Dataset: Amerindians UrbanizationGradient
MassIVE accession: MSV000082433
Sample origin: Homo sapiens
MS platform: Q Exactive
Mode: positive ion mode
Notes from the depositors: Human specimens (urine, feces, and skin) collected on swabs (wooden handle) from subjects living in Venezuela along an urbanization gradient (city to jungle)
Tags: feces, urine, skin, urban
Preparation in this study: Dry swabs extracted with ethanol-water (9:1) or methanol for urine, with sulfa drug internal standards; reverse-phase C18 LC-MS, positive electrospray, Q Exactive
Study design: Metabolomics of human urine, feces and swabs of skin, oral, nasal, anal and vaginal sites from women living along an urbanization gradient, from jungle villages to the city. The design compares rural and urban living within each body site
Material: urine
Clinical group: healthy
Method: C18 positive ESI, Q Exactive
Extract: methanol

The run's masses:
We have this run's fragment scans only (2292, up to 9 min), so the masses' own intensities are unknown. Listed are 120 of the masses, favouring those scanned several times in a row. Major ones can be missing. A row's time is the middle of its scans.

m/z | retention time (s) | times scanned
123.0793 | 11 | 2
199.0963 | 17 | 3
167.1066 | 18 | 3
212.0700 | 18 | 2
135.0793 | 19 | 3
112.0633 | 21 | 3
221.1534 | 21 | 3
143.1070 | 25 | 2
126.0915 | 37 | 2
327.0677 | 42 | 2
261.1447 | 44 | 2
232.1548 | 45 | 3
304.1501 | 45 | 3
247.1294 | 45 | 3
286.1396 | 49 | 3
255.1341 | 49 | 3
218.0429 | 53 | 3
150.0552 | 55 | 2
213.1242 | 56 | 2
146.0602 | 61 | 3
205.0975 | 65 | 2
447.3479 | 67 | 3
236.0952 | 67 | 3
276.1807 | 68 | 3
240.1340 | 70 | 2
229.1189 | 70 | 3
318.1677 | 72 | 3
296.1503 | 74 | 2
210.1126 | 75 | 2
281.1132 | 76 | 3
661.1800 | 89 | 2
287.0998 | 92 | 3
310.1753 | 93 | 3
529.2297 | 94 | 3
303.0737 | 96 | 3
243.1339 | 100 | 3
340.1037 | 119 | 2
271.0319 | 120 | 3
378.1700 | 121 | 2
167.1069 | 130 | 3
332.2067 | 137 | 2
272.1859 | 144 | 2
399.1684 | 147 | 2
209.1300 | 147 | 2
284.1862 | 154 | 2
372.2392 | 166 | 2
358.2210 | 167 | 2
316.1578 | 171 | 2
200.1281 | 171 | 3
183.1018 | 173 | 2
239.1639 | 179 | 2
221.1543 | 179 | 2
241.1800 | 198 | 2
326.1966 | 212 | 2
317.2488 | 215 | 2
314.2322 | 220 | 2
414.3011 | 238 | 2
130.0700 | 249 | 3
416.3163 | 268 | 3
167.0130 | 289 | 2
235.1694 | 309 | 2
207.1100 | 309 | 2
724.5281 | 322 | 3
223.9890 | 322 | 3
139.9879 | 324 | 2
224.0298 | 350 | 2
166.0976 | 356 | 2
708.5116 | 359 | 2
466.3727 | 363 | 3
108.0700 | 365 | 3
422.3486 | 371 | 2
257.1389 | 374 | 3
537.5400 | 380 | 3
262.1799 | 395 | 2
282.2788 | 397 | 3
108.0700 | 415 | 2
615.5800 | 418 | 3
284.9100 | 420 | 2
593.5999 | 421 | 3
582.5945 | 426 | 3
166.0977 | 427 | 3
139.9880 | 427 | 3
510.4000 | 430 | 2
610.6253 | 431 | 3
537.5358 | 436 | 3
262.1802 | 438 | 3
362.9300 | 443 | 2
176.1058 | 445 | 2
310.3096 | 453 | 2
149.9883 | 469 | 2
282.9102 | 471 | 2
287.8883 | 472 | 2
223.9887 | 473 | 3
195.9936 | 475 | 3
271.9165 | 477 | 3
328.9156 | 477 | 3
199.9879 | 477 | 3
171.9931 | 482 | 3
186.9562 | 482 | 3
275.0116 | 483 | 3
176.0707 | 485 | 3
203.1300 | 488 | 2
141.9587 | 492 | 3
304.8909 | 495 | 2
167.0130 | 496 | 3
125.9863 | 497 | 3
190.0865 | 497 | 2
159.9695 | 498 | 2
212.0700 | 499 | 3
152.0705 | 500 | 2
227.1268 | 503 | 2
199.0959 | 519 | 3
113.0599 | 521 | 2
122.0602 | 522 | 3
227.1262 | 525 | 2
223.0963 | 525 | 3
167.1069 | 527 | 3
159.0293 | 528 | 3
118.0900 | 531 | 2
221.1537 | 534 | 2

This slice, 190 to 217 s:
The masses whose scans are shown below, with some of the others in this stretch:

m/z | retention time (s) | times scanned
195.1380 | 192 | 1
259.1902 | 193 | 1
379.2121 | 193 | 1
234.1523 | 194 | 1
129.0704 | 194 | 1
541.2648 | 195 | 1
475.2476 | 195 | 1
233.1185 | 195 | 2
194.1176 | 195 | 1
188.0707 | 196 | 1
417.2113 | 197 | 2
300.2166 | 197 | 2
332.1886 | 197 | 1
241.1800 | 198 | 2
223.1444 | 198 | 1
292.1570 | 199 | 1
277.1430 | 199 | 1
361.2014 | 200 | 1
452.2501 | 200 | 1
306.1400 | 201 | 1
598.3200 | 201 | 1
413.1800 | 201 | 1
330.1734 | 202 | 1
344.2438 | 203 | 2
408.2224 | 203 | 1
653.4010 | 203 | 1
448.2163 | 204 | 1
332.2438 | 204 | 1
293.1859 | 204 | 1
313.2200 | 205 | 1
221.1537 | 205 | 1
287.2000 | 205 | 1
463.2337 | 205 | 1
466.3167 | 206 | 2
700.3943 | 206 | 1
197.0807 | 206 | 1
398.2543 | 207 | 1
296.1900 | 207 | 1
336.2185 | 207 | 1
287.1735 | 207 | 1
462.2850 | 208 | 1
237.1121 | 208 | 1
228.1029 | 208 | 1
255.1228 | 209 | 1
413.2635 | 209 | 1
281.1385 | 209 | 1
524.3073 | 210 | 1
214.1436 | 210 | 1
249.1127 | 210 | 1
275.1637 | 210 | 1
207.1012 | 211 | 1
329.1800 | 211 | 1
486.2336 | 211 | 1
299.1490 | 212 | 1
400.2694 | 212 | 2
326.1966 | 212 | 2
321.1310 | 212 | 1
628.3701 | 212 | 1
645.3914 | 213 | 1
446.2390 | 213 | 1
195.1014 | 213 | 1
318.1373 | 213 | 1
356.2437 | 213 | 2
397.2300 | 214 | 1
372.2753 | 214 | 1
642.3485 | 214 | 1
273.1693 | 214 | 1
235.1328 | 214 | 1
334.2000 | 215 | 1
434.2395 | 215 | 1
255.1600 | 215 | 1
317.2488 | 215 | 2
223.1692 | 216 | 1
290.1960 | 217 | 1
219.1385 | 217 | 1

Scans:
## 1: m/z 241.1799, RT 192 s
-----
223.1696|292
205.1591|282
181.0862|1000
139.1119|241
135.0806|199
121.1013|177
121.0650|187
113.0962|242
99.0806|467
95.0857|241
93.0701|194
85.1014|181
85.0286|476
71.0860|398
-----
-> Ion formula C14H25O3+; adduct and structure open. Confidence 0.98.
Peak formulas, by exact mass: 223.1696 C14H23O2+ loss of H2O; 205.1591 C14H21O+ loss of 2 H2O; 139.1119 C9H15O+; 121.1013 C9H13+; 121.0650 C8H9O+; 113.0962 C7H13O+; 99.0806 C6H11O+; 95.0857 C7H11+; 93.0701 C7H9+; 85.1014 C6H13+; 85.0286 C4H5O2+; 71.0860 C5H11+

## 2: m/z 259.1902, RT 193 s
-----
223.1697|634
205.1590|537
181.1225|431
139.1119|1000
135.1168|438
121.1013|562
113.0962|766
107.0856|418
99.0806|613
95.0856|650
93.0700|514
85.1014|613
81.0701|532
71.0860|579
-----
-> A weak lead: FA 14:1;O2, C14H26O4, [M+H]+. Confidence 0.51.
Peak formulas, by exact mass: 223.1697 C14H23O2+ loss of 2 H2O; 205.1590 C14H21O+ loss of 3 H2O; 181.1225 C11H17O2+; 139.1119 C9H15O+; 135.1168 C10H15+; 121.1013 C9H13+; 113.0962 C7H13O+; 107.0856 C8H11+; 99.0806 C6H11O+; 95.0856 C7H11+; 93.0700 C7H9+; 85.1014 C6H13+; 81.0701 C6H9+; 71.0860 C5H11+

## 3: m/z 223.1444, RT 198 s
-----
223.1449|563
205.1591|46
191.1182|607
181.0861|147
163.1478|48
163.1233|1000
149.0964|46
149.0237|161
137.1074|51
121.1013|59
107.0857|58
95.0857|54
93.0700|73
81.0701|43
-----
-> Tentative composition C12H19N2O2+. This spectrum alone may not be enough to confirm it. Confidence 0.74.
Peak formulas, by exact mass: 223.1449 C12H19N2O2+ (precursor); 191.1182 C11H15N2O+ loss of CH4O; 163.1233 C10H15N2+ loss of C2H4O2; 149.0964 C10H13O+ loss of C2H6N2O; 137.1074 C8H13N2+ loss of C4H6O2; 121.1013 C9H13+; 107.0857 C8H11+; 95.0857 C7H11+; 93.0700 C7H9+; 81.0701 C6H9+

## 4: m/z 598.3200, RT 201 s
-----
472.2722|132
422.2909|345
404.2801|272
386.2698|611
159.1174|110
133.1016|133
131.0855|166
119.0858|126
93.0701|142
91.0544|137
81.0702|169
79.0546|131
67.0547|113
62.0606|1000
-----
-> Small ions: 159.1174 C12H15+, 133.1016 C10H13+, 131.0855 C10H11+, 119.0858 C9H11+, 93.0701 C7H9+, 91.0544 C7H7+, 81.0702 C6H9+, 79.0546 C6H7+, 67.0547 C5H7+, 62.0606 C2H8NO+. Formula: undetermined. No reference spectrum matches.

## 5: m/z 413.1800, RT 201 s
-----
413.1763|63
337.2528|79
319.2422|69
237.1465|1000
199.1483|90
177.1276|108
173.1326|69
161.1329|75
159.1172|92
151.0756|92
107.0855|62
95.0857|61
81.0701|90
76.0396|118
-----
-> C18H30NaO9+; most likely C18H30O9 as [M+Na]+. No structure assigned. This ion alone may not settle the call. Confidence 0.85.
Peak formulas, by exact mass: 413.1763 C18H30NaO9+ (precursor); 237.1465 C12H22NaO3+; 199.1483 C15H19+; 177.1276 C12H17O+; 173.1326 C13H17+; 161.1329 C12H17+; 159.1172 C12H15+; 151.0756 C9H11O2+; 107.0855 C8H11+; 95.0857 C7H11+; 81.0701 C6H9+

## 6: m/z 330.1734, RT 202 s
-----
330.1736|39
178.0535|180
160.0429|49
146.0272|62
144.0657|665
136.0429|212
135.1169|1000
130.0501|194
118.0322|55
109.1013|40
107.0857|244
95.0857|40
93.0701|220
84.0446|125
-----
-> Tentative composition C16H28NO4S+. Confidence 0.70.
Peak formulas, by exact mass: 330.1736 C16H28NO4S+ (precursor); 178.0535 C6H12NO3S+; 160.0429 C6H10NO2S+; 146.0272 C5H8NO2S+; 144.0657 C6H10NO3+; 136.0429 C4H10NO2S+; 135.1169 C10H15+; 130.0501 C5H8NO3+; 118.0322 C4H8NOS+; 109.1013 C8H13+; 107.0857 C8H11+; 95.0857 C7H11+; 93.0701 C7H9+; 84.0446 C4H6NO+

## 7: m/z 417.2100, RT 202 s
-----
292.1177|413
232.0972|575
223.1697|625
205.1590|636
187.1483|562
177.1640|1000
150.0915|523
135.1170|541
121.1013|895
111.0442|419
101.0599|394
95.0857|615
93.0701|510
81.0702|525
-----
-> Tentative composition C20H33O9+. This scan alone may not settle the call. Confidence 0.82.
Peak formulas, by exact mass: 223.1697 C14H23O2+; 205.1590 C14H21O+; 187.1483 C14H19+; 177.1640 C13H21+; 135.1170 C10H15+; 121.1013 C9H13+; 111.0442 C6H7O2+; 101.0599 C5H9O2+; 95.0857 C7H11+; 93.0701 C7H9+; 81.0702 C6H9+

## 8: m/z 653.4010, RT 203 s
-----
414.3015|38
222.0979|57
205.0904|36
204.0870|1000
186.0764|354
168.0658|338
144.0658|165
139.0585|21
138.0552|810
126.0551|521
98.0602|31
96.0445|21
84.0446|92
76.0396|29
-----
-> Tentatively CC(=O)NC1C(OC2CCC3(C)C(C2)CC(O)C2C3CCC3(C)C(C(C)CCC(=O)NCC(=O)O)CCC23)OC(CO)C(O)C1O or a related isomer (C34H56N2O10, [M+H]+). Confidence 0.51.
Peak formulas, by exact mass: 222.0979 C8H16NO6+; 204.0870 C8H14NO5+; 186.0764 C8H12NO4+; 168.0658 C8H10NO3+; 144.0658 C6H10NO3+; 138.0552 C7H8NO2+; 126.0551 C6H8NO2+; 84.0446 C4H6NO+

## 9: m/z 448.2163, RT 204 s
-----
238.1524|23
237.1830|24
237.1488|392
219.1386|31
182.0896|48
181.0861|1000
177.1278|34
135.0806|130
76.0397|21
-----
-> Tentative composition C20H34NO10+. Confidence 0.57.
Peak formulas, by exact mass: 237.1488 C14H21O3+; 181.0861 C10H13O3+; 135.0806 C9H11O+

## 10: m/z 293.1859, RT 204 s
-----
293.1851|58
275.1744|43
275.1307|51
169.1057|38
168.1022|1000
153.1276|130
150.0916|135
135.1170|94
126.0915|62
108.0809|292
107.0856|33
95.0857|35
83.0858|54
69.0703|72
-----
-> Ion formula C16H25N2O3+; adduct and structure open. This scan alone may not settle the call. Confidence 0.95.
Peak formulas, by exact mass: 293.1851 C16H25N2O3+ (precursor); 168.1022 C9H14NO2+; 153.1276 C10H17O+; 150.0916 C9H12NO+; 135.1170 C10H15+; 126.0915 C7H12NO+; 108.0809 C7H10N+; 83.0858 C6H11+; 69.0703 C5H9+

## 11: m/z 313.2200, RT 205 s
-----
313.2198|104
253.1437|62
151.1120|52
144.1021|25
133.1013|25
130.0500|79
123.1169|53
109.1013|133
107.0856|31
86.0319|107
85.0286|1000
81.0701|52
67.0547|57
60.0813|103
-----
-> Small ions: 151.1120 C10H15O+, 123.1169 C9H15+, 109.1013 C8H13+, 85.0286 C4H5O2+, 81.0701 C6H9+, 67.0547 C5H7+, 60.0813 C3H10N+. Often a marker: 85.0286 (the acylcarnitine marker); isomers are possible. Formula: undetermined. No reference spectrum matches.

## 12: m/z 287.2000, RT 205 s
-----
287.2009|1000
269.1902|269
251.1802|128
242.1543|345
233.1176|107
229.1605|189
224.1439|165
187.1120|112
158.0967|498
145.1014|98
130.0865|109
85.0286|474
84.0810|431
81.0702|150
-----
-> Neutral losses: H2O to 269.1902, 2 H2O to 251.1802. Small ions: 145.1014 C11H13+, 85.0286 C4H5O2+, 84.0810 C5H10N+, 81.0702 C6H9+. Often a marker: 84.0810 (lysine or pipecolate immonium); isomers are possible. Formula: undetermined. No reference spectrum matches.

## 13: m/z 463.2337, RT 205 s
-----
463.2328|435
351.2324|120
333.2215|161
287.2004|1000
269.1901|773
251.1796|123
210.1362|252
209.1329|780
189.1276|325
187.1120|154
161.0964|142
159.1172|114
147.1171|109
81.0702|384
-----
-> C25H35O8+; most likely C25H34O8 as [M+H]+. No structure assigned. Confidence 0.75.
Chance of each structure for C25H34O8 [M+H]+: 6-dehydrotestosterone 17-glucosiduronic acid, CC12CCC(=O)C=C1C=CC1C2CCC2(C)C(OC3OC(C(=O)O)C(O)C(O)C3O)CCC12: 0.07; CC12CCC3C(CC=C4C=C(OC5OC(C(=O)O)C(O)C(O)C5O)CCC43C)C1CCC2=O: 0.05; none of these: 0.88
Peak formulas, by exact mass: 463.2328 C25H35O8+ (precursor); 351.2324 C24H31O2+; 333.2215 C24H29O+; 287.2004 C19H27O2+; 269.1901 C19H25O+; 251.1796 C19H23+; 209.1329 C16H17+; 189.1276 C13H17O+; 187.1120 C13H15O+; 161.0964 C11H13O+; 159.1172 C12H15+; 147.1171 C11H15+; 81.0702 C6H9+

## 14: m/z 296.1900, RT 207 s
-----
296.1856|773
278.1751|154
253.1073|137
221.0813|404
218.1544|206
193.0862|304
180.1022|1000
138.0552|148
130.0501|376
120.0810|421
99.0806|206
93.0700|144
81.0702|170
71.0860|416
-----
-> Small ions: 120.0810 C8H10N+, 93.0700 C7H9+, 81.0702 C6H9+, 71.0860 C5H11+. Often a marker: 120.0810 (phenylalanine immonium); isomers are possible. Formula: undetermined. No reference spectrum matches.

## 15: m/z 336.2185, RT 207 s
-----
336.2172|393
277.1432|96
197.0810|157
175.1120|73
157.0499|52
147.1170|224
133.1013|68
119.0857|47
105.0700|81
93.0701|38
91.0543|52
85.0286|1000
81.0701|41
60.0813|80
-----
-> Tentative composition C19H30NO4+. Confidence 0.80.
Peak formulas, by exact mass: 336.2172 C19H30NO4+ (precursor); 277.1432 C16H21O4+ loss of C3H9N; 197.0810 C10H13O4+; 175.1120 C12H15O+; 157.0499 C7H9O4+; 147.1170 C11H15+; 133.1013 C10H13+; 119.0857 C9H11+; 105.0700 C8H9+; 91.0543 C7H7+; 85.0286 C4H5O2+; 81.0701 C6H9+; 60.0813 C3H10N+

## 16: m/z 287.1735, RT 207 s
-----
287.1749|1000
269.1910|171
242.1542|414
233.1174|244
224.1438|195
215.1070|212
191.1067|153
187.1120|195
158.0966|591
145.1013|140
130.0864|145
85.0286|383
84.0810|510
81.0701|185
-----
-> Small ions: 145.1013 C11H13+, 130.0864 C6H12NO2+, 85.0286 C4H5O2+, 84.0810 C5H10N+, 81.0701 C6H9+. Often a marker: 84.0810 (lysine or pipecolate immonium); isomers are possible. Formula: undetermined. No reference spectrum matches.

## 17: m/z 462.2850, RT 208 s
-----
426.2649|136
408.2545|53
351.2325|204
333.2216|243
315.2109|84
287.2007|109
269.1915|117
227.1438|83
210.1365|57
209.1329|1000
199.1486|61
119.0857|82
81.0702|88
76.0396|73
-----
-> C26H40NO6+; most likely C26H39NO6 as [M+H]+. No structure assigned. Confidence 0.79. Likely class: Steroids and steroid derivatives.
Chance of each structure for C26H39NO6 [M+H]+: CC(CCC(=O)NCC(=O)O)C1CCC2C3C(O)CC4=CC(=O)CCC4(C)C3CC(O)C12C (in silico): 0.10; none of these: 0.90
Peak formulas, by exact mass: 426.2649 C26H36NO4+ loss of 2 H2O; 408.2545 C26H34NO3+ loss of 3 H2O; 351.2325 C24H31O2+; 333.2216 C24H29O+; 315.2109 C24H27+; 287.2007 C19H27O2+; 269.1915 C19H25O+; 227.1438 C16H19O+; 209.1329 C16H17+; 199.1486 C15H19+; 119.0857 C9H11+; 81.0702 C6H9+; 76.0396 C2H6NO2+

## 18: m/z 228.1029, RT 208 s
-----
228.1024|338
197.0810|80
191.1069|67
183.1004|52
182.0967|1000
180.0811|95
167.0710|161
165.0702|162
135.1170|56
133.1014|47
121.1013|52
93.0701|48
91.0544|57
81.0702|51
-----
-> C14H14NO2+; most likely C14H13NO2 as [M+H]+. No structure assigned. Confidence 0.76.
Peak formulas, by exact mass: 228.1024 C14H14NO2+ (precursor); 182.0967 C13H12N+ loss of CH2O2; 180.0811 C13H10N+ loss of CH4O2; 165.0702 C13H9+ loss of CH5NO2; 93.0701 C7H9+; 91.0544 C7H7+; 81.0702 C6H9+

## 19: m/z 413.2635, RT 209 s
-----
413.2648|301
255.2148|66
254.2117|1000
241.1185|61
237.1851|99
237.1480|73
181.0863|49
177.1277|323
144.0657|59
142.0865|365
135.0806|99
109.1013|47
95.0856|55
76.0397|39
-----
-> Small ions: 144.0657 C6H10NO3+, 142.0865 C7H12NO2+, 135.0806 C9H11O+, 95.0856 C7H11+. Candidate ion formulas, none certain: C21H37N2O6+ 0.13. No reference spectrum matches.

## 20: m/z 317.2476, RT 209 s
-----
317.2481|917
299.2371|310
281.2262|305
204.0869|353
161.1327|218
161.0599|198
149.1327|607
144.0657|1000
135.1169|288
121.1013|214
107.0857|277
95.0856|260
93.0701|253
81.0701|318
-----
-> C21H33O2+; most likely C21H32O2 as [M+H]+. No structure assigned. Confidence 0.85.
Peak formulas, by exact mass: 317.2481 C21H33O2+ (precursor); 299.2371 C21H31O+ loss of H2O; 281.2262 C21H29+ loss of 2 H2O; 161.1327 C12H17+; 161.0599 C10H9O2+; 149.1327 C11H17+; 135.1169 C10H15+; 121.1013 C9H13+; 107.0857 C8H11+; 95.0856 C7H11+; 93.0701 C7H9+; 81.0701 C6H9+

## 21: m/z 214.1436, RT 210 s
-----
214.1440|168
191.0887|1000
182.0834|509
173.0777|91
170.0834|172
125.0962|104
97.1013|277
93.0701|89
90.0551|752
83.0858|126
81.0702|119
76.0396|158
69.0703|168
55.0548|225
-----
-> Ion formula C11H20NO3+; adduct and structure open. Confidence 1.00. Likely class: Carboxylic acids and derivatives.
Peak formulas, by exact mass: 214.1440 C11H20NO3+ (precursor); 125.0962 C8H13O+ loss of C3H7NO2; 97.1013 C7H13+; 93.0701 C7H9+; 90.0551 C3H8NO2+; 83.0858 C6H11+; 81.0702 C6H9+; 76.0396 C2H6NO2+; 69.0703 C5H9+; 55.0548 C4H7+

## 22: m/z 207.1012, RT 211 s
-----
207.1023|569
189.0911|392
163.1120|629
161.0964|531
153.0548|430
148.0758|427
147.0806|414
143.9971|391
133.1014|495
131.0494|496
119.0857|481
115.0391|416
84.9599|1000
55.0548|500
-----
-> Ion formula C12H15O3+; adduct and structure open. Confidence 0.91.
Peak formulas, by exact mass: 207.1023 C12H15O3+ (precursor); 189.0911 C12H13O2+ loss of H2O; 163.1120 C11H15O+ loss of CO2; 161.0964 C11H13O+ loss of CH2O2; 153.0548 C8H9O3+ loss of C4H6; 147.0806 C10H11O+ loss of C2H4O2; 133.1014 C10H13+ loss of C2H2O3; 131.0494 C9H7O+ loss of C3H8O2; 119.0857 C9H11+ loss of C3H4O3; 115.0391 C5H7O3+ loss of C7H8; 55.0548 C4H7+

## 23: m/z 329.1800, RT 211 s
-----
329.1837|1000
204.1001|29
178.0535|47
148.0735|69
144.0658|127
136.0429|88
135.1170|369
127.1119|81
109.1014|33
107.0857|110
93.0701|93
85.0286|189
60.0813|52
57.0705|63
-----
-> Small ions: 144.0658 C6H10NO3+, 135.1170 C10H15+, 127.1119 C8H15O+, 109.1014 C8H13+, 107.0857 C8H11+, 93.0701 C7H9+, 85.0286 C4H5O2+, 60.0813 C3H10N+, 57.0705 C4H9+. Often a marker: 85.0286 (the acylcarnitine marker); isomers are possible. Formula: undetermined. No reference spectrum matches.

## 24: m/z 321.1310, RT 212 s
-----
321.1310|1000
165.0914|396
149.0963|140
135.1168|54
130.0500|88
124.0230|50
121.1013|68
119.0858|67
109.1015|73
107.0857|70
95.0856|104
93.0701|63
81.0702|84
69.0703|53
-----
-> Tentative composition C15H22NaO6+. Confidence 0.82.
Peak formulas, by exact mass: 321.1310 C15H22NaO6+ (precursor); 165.0914 C10H13O2+; 149.0963 C10H13O+; 135.1168 C10H15+; 121.1013 C9H13+; 119.0858 C9H11+; 109.1015 C8H13+; 107.0857 C8H11+; 95.0856 C7H11+; 93.0701 C7H9+; 81.0702 C6H9+; 69.0703 C5H9+

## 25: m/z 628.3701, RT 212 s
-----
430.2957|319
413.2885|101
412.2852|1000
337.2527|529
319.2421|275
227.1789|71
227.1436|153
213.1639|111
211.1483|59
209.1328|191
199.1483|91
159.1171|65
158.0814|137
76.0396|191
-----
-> C32H54NO11+; most likely C32H53NO11 as [M+H]+. No structure assigned. Confidence 0.97. Likely class: Steroids and steroid derivatives.
Chance of each structure for C32H53NO11 [M+H]+: CC(CCC(=O)NCC(=O)O)C1CCC2C3C(O)CC4CC(OC5OC(CO)C(O)C(O)C5O)CCC4(C)C3CC(O)C12C (in silico): 0.08; CC(CCC(=O)NCC(=O)O)C1CCC2C3C(O)CC4CC(O)CCC4(C)C3CC(OC3OC(CO)C(O)C(O)C3O)C12C (in silico): 0.03; none of these: 0.89
Peak formulas, by exact mass: 430.2957 C26H40NO4+; 337.2527 C24H33O+; 319.2421 C24H31+; 227.1789 C17H23+; 227.1436 C16H19O+; 213.1639 C16H21+; 211.1483 C16H19+; 209.1328 C16H17+; 199.1483 C15H19+; 159.1171 C12H15+; 158.0814 C7H12NO3+; 76.0396 C2H6NO2+

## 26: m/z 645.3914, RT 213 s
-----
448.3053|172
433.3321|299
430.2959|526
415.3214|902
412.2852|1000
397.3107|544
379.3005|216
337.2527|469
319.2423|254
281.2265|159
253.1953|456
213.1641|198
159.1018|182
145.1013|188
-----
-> Small ions: 159.1018 C8H15O3+, 145.1013 C11H13+. Formula: undetermined. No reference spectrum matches.

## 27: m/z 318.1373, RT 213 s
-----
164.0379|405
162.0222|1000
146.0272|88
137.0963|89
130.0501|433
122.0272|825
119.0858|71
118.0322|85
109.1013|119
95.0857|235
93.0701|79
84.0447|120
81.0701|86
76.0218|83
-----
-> Tentative composition C14H24NO5S+. Confidence 0.53.
Peak formulas, by exact mass: 164.0379 C5H10NO3S+; 162.0222 C5H8NO3S+; 146.0272 C5H8NO2S+; 137.0963 C9H13O+; 130.0501 C5H8NO3+; 122.0272 C3H8NO2S+; 119.0858 C9H11+; 118.0322 C4H8NOS+; 109.1013 C8H13+; 95.0857 C7H11+; 93.0701 C7H9+; 84.0447 C4H6NO+; 81.0701 C6H9+; 76.0218 C2H6NS+

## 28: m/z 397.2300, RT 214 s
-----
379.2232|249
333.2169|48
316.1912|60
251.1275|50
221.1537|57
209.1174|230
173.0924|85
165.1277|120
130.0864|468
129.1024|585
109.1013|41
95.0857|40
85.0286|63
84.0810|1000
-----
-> Small ions: 173.0924 C7H13N2O3+, 165.1277 C11H17O+, 130.0864 C6H12NO2+, 129.1024 C6H13N2O+, 85.0286 C4H5O2+, 84.0810 C5H10N+. Often a marker: 84.0810 (lysine or pipecolate immonium); isomers are possible. Candidate ion formulas, none certain: C18H34N2NaO6+ 0.22. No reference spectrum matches.

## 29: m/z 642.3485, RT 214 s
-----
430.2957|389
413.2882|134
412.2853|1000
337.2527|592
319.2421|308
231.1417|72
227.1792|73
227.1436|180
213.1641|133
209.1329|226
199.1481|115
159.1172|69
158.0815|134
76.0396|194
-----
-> Tentatively CC(CCC(=O)NCC(=O)O)C1CCC2C3C(O)CC4CC(OC5OC(C(=O)O)C(O)C(O)C5O)CCC4(C)C3CC(O)C12C or a related isomer (C32H51NO12, [M+H]+). Confidence 0.52. Likely class: Steroids and steroid derivatives.
Chance of each structure for C32H51NO12 [M+H]+: CC(CCC(=O)NCC(=O)O)C1CCC2C3C(O)CC4CC(OC5OC(C(=O)O)C(O)C(O)C5O)CCC4(C)C3CC(O)C12C: 0.10; CC(CCC(=O)NCC(=O)O)C1CCC2C3CCC4CC(OC5OC(C(=O)O)C(O)C(O)C5O)CC(O)C4(C)C3CC(O)C12C: 0.04; CC(CCC(=O)NCC(=O)O)C1CCC2C3C(O)CC4CC(O)CCC4(C)C3CC(OC3OC(C(=O)O)C(O)C(O)C3O)C12C (in silico): 0.03; none of these: 0.83
Peak formulas, by exact mass: 430.2957 C26H40NO4+; 412.2853 C26H38NO3+; 337.2527 C24H33O+; 319.2421 C24H31+; 227.1792 C17H23+; 227.1436 C16H19O+; 213.1641 C16H21+; 209.1329 C16H17+; 199.1481 C15H19+; 159.1172 C12H15+; 158.0815 C7H12NO3+; 76.0396 C2H6NO2+

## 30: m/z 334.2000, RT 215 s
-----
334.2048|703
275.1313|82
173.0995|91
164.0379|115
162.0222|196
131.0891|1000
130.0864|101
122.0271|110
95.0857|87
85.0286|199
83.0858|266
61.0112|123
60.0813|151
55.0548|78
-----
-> Small ions: 130.0864 C6H12NO2+, 95.0857 C7H11+, 85.0286 C4H5O2+, 83.0858 C6H11+, 60.0813 C3H10N+, 55.0548 C4H7+. Often a marker: 85.0286 (the acylcarnitine marker); isomers are possible. Formula: undetermined. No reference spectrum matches.

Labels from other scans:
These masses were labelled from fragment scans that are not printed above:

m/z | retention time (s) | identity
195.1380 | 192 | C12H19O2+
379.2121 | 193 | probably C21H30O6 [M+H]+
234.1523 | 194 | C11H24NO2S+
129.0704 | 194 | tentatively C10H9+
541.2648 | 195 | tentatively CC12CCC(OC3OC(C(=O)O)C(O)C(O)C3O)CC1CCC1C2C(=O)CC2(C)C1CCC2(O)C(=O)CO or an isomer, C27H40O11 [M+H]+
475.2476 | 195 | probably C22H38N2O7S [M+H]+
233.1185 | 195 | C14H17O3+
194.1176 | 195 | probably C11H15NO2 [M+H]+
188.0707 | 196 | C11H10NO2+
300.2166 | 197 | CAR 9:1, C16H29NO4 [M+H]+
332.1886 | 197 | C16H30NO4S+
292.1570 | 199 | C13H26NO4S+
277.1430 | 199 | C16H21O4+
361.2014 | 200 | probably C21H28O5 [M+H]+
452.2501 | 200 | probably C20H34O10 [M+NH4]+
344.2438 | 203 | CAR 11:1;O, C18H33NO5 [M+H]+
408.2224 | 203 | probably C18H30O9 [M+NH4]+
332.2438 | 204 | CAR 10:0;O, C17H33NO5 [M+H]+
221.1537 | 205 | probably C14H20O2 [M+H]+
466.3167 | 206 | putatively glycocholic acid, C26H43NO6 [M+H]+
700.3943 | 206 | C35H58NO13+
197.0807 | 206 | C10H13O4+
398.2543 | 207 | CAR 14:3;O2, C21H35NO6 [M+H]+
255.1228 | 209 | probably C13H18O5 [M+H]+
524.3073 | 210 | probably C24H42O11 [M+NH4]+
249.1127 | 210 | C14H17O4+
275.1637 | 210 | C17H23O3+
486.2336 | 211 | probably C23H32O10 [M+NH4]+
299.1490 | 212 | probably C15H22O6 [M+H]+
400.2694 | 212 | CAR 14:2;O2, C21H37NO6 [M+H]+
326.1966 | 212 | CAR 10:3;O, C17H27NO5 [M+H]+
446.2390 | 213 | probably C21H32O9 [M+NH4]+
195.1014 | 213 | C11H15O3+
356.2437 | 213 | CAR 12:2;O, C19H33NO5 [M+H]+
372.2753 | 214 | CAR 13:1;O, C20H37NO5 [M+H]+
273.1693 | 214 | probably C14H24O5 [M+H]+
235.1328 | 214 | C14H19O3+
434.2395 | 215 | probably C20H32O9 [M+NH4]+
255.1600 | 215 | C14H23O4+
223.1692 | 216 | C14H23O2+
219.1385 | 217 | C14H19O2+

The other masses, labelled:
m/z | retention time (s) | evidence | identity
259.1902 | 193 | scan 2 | tentatively FA 14:1;O2, C14H26O4 [M+H]+
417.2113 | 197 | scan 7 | tentatively C20H33O9+
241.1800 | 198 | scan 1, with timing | probably [M+H-H2O]+ of the molecule that gives 259.1902 (tentatively FA 14:1;O2)
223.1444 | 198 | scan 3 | tentatively C12H19N2O2+
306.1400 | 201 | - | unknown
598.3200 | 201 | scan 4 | unknown
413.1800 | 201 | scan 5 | probably C18H30O9 [M+Na]+
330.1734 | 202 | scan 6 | tentatively C16H28NO4S+
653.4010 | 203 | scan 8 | tentatively CC(=O)NC1C(OC2CCC3(C)C(C2)CC(O)C2C3CCC3(C)C(C(C)CCC(=O)NCC(=O)O)CCC23)OC(CO)C(O)C1O or an isomer, C34H56N2O10 [M+H]+
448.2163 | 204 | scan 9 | tentatively C20H34NO10+
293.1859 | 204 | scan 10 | probably C16H25N2O3+
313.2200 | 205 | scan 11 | unknown
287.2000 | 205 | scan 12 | unknown
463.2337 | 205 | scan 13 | probably C25H34O8 [M+H]+
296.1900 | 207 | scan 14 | unknown
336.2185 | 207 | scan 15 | tentatively C19H30NO4+
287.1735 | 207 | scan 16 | unknown
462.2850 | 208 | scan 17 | probably C26H39NO6 [M+H]+
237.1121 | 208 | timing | probably [M+H-H2O]+ of the molecule that gives 255.1228 (C13H18O5)
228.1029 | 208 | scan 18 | probably C14H13NO2 [M+H]+
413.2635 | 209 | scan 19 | unknown
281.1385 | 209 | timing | probably [M+H-H2O]+ of the molecule that gives 299.1490 (C15H22O6)
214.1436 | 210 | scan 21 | C11H20NO3+
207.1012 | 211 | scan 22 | C12H15O3+
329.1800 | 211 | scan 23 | unknown
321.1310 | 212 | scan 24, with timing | probably [M+Na]+ of the molecule that gives 299.1490 (C15H22O6)
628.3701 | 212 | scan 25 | probably C32H53NO11 [M+H]+
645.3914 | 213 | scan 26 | unknown
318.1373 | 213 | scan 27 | tentatively C14H24NO5S+
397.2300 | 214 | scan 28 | unknown
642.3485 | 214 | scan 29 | tentatively CC(CCC(=O)NCC(=O)O)C1CCC2C3C(O)CC4CC(OC5OC(C(=O)O)C(O)C(O)C5O)CCC4(C)C3CC(O)C12C or an isomer, C32H51NO12 [M+H]+
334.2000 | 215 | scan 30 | unknown
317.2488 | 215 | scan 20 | probably C21H32O2 [M+H]+
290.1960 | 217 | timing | probably [M+NH4]+ of the molecule that gives 273.1693 (C14H24O5)

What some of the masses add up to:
- At 193 s, 2 masses probably come from one molecule, tentatively FA 14:1;O2 (C14H26O4): 259.1902 [M+H]+ and 241.1800 [M+H-H2O]+.
- At 209 s, 2 masses probably come from one molecule, C13H18O5: 255.1228 [M+H]+ and 237.1121 [M+H-H2O]+.
- At 212 s, 3 masses probably come from one molecule, C15H22O6: 299.1490 [M+H]+, 321.1310 [M+Na]+ and 281.1385 [M+H-H2O]+.
- At 214 s, 2 masses probably come from one molecule, C14H24O5: 273.1693 [M+H]+ and 290.1960 [M+NH4]+.